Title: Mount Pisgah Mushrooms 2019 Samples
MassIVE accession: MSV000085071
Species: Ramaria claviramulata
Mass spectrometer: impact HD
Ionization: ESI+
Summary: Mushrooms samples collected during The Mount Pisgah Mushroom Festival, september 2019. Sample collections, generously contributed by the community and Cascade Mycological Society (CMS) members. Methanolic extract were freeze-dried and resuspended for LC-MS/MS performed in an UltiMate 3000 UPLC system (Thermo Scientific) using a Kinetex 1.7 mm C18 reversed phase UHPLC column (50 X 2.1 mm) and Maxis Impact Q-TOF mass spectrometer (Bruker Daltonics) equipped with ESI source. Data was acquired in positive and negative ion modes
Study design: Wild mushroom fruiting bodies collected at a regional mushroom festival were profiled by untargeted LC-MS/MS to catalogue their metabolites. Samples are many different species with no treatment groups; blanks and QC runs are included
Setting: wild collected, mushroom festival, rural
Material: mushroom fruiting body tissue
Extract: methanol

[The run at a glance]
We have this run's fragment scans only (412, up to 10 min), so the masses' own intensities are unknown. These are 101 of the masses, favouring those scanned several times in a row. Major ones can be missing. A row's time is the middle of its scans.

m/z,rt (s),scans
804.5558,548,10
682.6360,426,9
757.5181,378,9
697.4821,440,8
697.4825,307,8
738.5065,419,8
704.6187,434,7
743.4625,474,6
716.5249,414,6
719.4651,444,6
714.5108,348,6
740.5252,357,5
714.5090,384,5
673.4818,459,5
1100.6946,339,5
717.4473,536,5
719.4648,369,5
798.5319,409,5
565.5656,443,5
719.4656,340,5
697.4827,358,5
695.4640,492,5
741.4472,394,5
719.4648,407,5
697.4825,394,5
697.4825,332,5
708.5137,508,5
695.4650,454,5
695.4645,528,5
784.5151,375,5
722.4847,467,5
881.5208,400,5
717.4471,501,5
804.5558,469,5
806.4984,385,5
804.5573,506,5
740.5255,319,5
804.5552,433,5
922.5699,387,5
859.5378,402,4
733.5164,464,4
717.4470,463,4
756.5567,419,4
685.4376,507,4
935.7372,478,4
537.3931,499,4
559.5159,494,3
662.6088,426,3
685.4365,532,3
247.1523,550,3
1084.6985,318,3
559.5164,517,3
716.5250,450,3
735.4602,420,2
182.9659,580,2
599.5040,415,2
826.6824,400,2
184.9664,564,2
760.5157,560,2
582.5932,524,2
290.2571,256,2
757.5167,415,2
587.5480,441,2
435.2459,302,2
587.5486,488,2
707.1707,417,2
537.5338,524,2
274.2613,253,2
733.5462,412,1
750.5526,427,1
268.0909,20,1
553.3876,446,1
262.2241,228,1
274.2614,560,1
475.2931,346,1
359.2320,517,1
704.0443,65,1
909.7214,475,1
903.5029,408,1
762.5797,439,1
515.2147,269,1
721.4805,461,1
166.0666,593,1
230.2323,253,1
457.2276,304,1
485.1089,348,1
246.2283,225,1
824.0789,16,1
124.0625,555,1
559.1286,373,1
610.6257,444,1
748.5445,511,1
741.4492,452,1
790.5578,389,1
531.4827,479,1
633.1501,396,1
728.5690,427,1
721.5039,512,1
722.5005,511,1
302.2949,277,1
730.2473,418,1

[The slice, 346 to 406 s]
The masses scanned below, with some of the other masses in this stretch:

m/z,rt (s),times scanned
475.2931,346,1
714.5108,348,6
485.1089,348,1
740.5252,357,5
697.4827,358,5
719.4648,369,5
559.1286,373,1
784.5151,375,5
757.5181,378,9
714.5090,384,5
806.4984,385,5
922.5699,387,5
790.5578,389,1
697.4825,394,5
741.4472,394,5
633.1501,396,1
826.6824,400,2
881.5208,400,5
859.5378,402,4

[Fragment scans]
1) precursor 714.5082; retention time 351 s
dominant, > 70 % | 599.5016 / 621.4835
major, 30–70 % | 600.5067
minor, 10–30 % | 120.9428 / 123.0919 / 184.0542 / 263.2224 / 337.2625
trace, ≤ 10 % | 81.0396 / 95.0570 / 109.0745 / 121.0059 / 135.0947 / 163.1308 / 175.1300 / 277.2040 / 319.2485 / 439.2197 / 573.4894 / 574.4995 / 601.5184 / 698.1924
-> Tentative composition C39H73NO8P+. A better scan would help confirm this.
Fragment ions:
  621.4835 C34H70O7P+
  573.4894 C37H65O4+
  337.2625 C20H35NO3+•
  319.2485 C17H35O5+
  263.2224 C14H31O4+
  121.0059 C3H6O3P+

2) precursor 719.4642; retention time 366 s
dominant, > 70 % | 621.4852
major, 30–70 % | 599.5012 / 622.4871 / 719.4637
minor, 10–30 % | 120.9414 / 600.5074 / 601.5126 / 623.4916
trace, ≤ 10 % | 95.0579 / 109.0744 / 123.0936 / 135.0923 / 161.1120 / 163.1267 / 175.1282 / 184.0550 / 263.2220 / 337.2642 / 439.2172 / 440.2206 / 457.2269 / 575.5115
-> Tentatively the lipid PA 36:4 (C39H69O8P, [M+Na]+).
Fragment ions:
  719.4637 precursor
  621.4852 C39H66NaO4+
  599.5012 C37H68NaO4+
  263.2220 C14H31O4+

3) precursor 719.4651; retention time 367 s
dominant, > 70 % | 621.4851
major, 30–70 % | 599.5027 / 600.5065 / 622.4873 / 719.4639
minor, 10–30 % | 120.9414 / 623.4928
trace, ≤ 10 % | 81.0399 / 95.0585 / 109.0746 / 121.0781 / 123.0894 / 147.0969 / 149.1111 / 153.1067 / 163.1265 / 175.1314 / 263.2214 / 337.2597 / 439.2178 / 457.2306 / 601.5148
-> Tentatively the lipid PA 36:4 (C39H69O8P, [M+Na]+).
Fragment ions:
  719.4639 precursor
  621.4851 C39H66NaO4+
  599.5027 C37H68NaO4+
  457.2306 C21H39NaO7P+
  263.2214 C14H31O4+

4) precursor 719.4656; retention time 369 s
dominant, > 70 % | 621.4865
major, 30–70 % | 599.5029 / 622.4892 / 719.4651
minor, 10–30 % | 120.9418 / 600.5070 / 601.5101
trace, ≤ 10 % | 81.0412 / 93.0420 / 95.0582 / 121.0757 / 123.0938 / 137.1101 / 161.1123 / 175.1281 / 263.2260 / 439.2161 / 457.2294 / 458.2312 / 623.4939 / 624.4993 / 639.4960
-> Tentatively the lipid PA 36:4 (C39H69O8P, [M+Na]+).
Fragment ions:
  719.4651 precursor
  621.4865 C39H66NaO4+
  599.5029 C37H68NaO4+

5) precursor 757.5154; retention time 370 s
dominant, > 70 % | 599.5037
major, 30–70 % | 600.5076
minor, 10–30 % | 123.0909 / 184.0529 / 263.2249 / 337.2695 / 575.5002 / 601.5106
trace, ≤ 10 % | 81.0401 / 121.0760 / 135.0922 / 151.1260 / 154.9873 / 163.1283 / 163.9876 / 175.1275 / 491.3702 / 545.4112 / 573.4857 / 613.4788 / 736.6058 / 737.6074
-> Candidate ion formulas, none certain: C40H74N2O9P+ 0.08.

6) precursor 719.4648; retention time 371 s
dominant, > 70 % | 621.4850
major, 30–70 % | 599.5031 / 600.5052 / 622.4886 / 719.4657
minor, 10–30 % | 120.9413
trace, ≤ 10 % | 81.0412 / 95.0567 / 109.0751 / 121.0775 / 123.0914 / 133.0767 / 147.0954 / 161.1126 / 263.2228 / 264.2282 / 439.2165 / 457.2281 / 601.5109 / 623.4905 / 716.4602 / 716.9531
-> Tentatively the lipid PA 36:4 (C39H69O8P, [M+Na]+).
Fragment ions:
  719.4657 precursor
  621.4850 C39H66NaO4+
  599.5031 C37H68NaO4+
  263.2228 C14H31O4+

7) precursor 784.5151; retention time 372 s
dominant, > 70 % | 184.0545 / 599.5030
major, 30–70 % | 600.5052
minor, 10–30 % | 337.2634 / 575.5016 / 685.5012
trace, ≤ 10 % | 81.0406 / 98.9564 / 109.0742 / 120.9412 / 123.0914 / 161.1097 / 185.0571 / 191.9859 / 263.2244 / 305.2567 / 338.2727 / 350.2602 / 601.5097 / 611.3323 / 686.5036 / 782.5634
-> Tentative composition C40H76NNaO10P+. Another ion of the same compound would help confirm this.
Fragment ions:
  611.3323 C30H53NaO9P+

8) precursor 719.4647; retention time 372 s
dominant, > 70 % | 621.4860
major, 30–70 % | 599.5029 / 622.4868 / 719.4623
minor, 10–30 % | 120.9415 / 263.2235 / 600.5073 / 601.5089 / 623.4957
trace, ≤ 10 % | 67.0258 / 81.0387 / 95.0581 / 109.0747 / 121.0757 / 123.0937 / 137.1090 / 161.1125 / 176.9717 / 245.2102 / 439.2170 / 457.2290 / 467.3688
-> Tentatively the lipid PA 36:4 (C39H69O8P, [M+Na]+).
Fragment ions:
  621.4860 C39H66NaO4+
  599.5029 C37H68NaO4+
  467.3688 C26H52NaO5+

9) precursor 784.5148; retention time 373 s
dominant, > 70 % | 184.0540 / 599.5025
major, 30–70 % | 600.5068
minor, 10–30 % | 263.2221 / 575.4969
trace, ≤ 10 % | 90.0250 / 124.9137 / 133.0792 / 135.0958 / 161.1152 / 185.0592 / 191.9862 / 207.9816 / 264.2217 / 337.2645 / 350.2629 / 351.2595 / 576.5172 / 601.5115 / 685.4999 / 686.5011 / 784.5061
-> Likely the lipid PS 34:1 (C40H76NO10P, [M+Na]+). Another ion of the same compound would help confirm this.
Fragment ions:
  784.5061 precursor
  263.2221 C14H31O4+

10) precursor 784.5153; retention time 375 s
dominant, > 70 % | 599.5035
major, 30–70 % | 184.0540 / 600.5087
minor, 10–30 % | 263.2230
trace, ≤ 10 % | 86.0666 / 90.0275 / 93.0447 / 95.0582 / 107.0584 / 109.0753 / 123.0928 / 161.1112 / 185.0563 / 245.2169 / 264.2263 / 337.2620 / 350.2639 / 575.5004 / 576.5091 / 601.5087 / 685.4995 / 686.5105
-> Likely the lipid PS 34:1 (C40H76NO10P, [M+Na]+). Another ion of the same compound would help confirm this.
Fragment ions:
  263.2230 C14H31O4+

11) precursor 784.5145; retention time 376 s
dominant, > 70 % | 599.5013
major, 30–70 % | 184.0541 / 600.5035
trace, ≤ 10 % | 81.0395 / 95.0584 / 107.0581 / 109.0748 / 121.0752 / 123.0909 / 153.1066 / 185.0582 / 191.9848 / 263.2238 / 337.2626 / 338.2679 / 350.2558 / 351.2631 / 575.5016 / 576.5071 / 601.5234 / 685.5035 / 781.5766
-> Likely the lipid PS 34:1 (C40H76NO10P, [M+Na]+). Another ion of the same compound would help confirm this.

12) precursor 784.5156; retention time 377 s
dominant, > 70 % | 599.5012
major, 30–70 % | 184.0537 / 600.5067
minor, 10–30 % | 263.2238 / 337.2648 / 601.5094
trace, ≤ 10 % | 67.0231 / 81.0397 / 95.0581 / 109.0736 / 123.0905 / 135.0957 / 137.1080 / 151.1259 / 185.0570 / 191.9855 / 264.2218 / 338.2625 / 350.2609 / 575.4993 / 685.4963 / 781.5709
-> Likely the lipid PS 34:1 (C40H76NO10P, [M+Na]+). Another ion of the same compound would help confirm this.
Fragment ions:
  575.4993 C35H68NaO4+
  263.2238 C17H29NO+•

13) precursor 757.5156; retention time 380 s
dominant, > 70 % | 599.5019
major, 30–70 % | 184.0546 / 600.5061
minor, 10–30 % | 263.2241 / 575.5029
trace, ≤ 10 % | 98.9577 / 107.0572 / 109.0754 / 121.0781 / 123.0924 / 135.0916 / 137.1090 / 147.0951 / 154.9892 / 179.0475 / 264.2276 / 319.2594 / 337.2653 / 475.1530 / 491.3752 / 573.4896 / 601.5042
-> Not annotated.

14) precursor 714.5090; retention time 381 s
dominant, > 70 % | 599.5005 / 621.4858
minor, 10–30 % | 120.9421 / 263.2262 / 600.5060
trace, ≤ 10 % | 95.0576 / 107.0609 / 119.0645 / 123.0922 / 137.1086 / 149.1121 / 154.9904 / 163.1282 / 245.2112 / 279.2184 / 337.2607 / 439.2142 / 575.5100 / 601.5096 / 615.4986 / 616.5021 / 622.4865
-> Tentative composition C39H73NO8P+. A better scan would help confirm this.
Fragment ions:
  621.4858 C34H70O7P+
  245.2112 C14H29O3+

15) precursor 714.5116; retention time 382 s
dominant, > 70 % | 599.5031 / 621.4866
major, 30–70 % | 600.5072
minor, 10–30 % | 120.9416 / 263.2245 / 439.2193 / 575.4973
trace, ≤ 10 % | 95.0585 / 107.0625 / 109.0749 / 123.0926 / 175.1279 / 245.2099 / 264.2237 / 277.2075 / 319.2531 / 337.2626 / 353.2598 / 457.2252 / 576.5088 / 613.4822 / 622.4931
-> Tentative composition C39H73NO8P+. A better scan would help confirm this.
Fragment ions:
  621.4866 C34H70O7P+
  263.2245 C17H29NO+•
  245.2099 C14H29O3+

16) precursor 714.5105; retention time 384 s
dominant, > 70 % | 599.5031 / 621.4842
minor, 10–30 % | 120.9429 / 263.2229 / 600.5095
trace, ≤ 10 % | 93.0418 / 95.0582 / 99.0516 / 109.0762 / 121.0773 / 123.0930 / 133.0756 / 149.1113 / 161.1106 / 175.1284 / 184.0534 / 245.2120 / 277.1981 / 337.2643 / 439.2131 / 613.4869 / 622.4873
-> Tentative composition C39H73NO8P+. A better scan would help confirm this.
Fragment ions:
  621.4842 C34H70O7P+
  263.2229 C14H31O4+
  245.2120 C14H29O3+

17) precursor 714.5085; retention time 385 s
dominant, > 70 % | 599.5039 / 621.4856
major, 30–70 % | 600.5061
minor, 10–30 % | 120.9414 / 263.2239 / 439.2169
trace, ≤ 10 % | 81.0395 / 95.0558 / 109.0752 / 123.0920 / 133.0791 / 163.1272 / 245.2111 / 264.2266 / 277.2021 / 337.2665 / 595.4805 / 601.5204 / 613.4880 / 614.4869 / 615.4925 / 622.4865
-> Tentative composition C39H73NO8P+. A better scan would help confirm this.
Fragment ions:
  621.4856 C34H70O7P+
  263.2239 C17H29NO+•

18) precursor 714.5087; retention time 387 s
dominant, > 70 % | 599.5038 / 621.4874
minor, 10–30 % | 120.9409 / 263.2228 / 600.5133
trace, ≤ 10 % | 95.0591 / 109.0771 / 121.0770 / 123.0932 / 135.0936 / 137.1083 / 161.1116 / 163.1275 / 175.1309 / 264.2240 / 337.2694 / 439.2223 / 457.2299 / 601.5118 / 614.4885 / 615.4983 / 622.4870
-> Tentative composition C39H73NO8P+. A better scan would help confirm this.
Fragment ions:
  621.4874 C34H70O7P+
  614.4885 C35H69NO5P+
  600.5133 C35H71NO4P+
  263.2228 C14H31O4+

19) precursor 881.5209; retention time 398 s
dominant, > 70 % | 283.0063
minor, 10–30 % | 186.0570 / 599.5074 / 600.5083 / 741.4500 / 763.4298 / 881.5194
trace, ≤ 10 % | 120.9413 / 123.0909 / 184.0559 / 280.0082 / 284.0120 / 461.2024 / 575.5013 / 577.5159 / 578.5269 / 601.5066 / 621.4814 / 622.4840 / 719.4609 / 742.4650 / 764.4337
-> Tentatively the lipid PI 36:4 (C45H79O13P, [M+Na]+). Another ion of the same compound would help confirm this.
Fragment ions:
  881.5194 precursor
  719.4609 C39H69NaO8P+

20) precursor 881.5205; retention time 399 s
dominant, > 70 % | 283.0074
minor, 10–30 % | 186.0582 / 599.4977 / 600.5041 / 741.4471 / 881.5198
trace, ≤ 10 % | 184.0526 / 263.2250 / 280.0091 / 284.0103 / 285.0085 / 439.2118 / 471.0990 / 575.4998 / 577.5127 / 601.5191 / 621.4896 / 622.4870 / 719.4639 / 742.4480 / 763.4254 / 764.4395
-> Tentative composition C45H79NaO13P+. Another ion of the same compound would help confirm this.
Fragment ions:
  881.5198 precursor
  741.4471 C43H66O8P+
  621.4896 C41H65O4+
  575.4998 C35H68NaO4+
  439.2118 C26H31O6+

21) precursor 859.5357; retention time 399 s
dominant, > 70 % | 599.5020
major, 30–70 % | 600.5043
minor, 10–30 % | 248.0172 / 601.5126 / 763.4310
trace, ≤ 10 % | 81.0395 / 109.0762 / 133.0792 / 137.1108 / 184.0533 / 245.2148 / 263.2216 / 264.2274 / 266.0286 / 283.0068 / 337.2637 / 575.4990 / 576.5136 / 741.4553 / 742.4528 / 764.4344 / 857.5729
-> Comes out with scan 19, and together they fit one molecule, C45H79O13P, as [M+Na]+ there and [M+H]+ here. The ion is then C45H80O13P+.
Fragment ions:
  599.5020 C39H67O4+
  283.0068 C4H12O12P+
  263.2216 C14H31O4+
  248.0172 C8H8O9+•

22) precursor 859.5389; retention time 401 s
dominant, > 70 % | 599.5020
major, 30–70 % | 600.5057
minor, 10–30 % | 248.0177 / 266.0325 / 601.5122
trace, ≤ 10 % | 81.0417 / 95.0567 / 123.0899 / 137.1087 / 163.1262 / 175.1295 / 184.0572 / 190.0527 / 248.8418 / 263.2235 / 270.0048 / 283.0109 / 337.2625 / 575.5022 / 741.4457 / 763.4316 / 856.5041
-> Elutes with scan 19, and the two masses fit one molecule, C45H79O13P, as [M+Na]+ there and [M+H]+ here. So this ion is probably C45H80O13P+.
Fragment ions:
  599.5020 C39H67O4+
  575.5022 C37H67O4+
  266.0325 C12H11O5P+•

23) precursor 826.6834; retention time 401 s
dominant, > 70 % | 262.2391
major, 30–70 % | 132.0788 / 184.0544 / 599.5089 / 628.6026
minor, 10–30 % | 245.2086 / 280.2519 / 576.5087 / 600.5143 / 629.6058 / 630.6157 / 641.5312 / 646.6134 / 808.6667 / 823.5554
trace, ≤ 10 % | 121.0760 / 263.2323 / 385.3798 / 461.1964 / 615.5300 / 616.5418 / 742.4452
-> Unassigned.

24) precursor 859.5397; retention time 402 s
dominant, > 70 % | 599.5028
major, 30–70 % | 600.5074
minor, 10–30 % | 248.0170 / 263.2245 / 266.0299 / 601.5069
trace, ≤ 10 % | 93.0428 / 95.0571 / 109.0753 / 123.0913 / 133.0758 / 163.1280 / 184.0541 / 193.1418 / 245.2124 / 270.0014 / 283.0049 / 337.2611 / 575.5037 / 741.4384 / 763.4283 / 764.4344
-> Appears at about the same time as scan 19, and together they fit one molecule, C45H79O13P, as [M+Na]+ there and [M+H]+ here. The ion is then C45H80O13P+.
Fragment ions:
  599.5028 C39H67O4+
  575.5037 C37H67O4+
  248.0170 C8H8O9+•

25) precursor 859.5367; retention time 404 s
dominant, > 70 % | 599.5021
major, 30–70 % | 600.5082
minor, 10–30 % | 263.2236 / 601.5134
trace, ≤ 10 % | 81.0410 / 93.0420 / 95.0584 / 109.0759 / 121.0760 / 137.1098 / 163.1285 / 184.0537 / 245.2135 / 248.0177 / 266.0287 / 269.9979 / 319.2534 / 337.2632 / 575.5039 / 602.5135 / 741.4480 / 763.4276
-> Comes out with scan 19, and the two masses fit one molecule, C45H79O13P, as [M+Na]+ there and [M+H]+ here. The ion is then C45H80O13P+.
Fragment ions:
  599.5021 C39H67O4+

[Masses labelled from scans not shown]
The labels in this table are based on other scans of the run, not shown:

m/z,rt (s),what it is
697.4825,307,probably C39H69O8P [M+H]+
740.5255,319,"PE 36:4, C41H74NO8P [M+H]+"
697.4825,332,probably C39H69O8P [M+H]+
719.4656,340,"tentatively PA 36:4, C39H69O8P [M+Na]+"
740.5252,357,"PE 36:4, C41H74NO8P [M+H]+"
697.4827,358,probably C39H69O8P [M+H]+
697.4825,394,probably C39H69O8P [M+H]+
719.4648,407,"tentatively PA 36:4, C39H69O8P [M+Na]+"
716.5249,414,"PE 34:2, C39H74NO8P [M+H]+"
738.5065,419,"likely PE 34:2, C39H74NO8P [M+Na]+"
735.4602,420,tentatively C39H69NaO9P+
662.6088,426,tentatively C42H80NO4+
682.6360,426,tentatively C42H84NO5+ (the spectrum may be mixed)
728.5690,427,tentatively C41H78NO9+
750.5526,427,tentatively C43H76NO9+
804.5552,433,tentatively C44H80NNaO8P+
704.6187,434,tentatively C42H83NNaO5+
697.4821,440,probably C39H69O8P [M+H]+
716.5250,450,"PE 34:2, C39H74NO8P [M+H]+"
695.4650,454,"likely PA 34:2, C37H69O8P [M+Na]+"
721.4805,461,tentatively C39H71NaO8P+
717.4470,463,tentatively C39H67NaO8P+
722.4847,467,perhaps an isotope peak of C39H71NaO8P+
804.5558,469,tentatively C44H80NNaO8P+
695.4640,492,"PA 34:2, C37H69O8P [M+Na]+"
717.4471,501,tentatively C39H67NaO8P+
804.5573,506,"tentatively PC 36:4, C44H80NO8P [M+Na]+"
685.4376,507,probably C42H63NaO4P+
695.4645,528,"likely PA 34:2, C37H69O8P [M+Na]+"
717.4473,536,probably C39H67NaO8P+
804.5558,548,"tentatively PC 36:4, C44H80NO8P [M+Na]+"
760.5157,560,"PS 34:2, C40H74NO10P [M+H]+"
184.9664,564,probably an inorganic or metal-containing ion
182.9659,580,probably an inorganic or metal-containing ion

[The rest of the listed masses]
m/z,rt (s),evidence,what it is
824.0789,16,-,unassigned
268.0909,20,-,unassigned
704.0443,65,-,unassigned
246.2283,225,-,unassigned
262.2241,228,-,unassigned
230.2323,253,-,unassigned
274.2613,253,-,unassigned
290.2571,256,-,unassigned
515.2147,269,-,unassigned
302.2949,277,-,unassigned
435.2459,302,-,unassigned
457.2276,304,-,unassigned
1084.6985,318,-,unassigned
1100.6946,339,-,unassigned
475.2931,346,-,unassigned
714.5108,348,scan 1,tentatively C39H73NO8P+
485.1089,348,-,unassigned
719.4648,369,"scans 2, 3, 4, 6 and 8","tentatively PA 36:4, C39H69O8P [M+Na]+"
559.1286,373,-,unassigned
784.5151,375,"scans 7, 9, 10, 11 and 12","likely PS 34:1, C40H76NO10P [M+Na]+"
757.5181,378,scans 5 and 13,unassigned
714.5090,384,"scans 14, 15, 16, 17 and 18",tentatively C39H73NO8P+
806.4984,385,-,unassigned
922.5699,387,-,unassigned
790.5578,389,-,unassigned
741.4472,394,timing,probably [M+2Na-H]+ of the molecule that gives 697.4825 (C39H69O8P)
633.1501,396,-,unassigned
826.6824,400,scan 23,unassigned
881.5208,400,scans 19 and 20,"tentatively PI 36:4, C45H79O13P [M+Na]+"
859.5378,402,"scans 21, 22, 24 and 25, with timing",probably [M+H]+ of the molecule that gives 881.5208 (tentatively PI 36:4)
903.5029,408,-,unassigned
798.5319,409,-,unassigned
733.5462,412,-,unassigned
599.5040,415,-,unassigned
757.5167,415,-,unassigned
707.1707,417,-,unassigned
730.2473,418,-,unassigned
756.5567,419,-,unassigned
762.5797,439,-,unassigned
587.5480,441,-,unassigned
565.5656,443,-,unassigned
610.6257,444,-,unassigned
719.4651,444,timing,probably [M+Na]+ of the molecule that gives 697.4821 (C39H69O8P)
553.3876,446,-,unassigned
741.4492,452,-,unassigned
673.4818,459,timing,probably [M+H]+ of the molecule that gives 695.4650 (likely PA 34:2)
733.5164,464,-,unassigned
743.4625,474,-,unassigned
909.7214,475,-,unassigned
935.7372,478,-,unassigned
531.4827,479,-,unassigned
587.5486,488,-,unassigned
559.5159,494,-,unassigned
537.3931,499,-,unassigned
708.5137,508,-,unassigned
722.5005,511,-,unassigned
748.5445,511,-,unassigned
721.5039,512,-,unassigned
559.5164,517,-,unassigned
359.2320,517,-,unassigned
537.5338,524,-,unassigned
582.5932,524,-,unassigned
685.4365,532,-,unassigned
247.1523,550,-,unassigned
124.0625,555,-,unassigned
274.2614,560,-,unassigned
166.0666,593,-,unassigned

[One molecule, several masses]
- At 394 s, 2 masses probably come from one molecule, C39H69O8P: 697.4825 [M+H]+ and 741.4472 [M+2Na-H]+.
- At 400 s, 2 masses probably come from one molecule, tentatively PI 36:4 (C45H79O13P): 881.5208 [M+Na]+ and 859.5378 [M+H]+.
- At 440 s, 2 masses probably come from one molecule, C39H69O8P: 697.4821 [M+H]+ and 719.4651 [M+Na]+.
- At 454 s, 2 masses probably come from one molecule, likely PA 34:2 (C37H69O8P): 695.4650 [M+Na]+ and 673.4818 [M+H]+.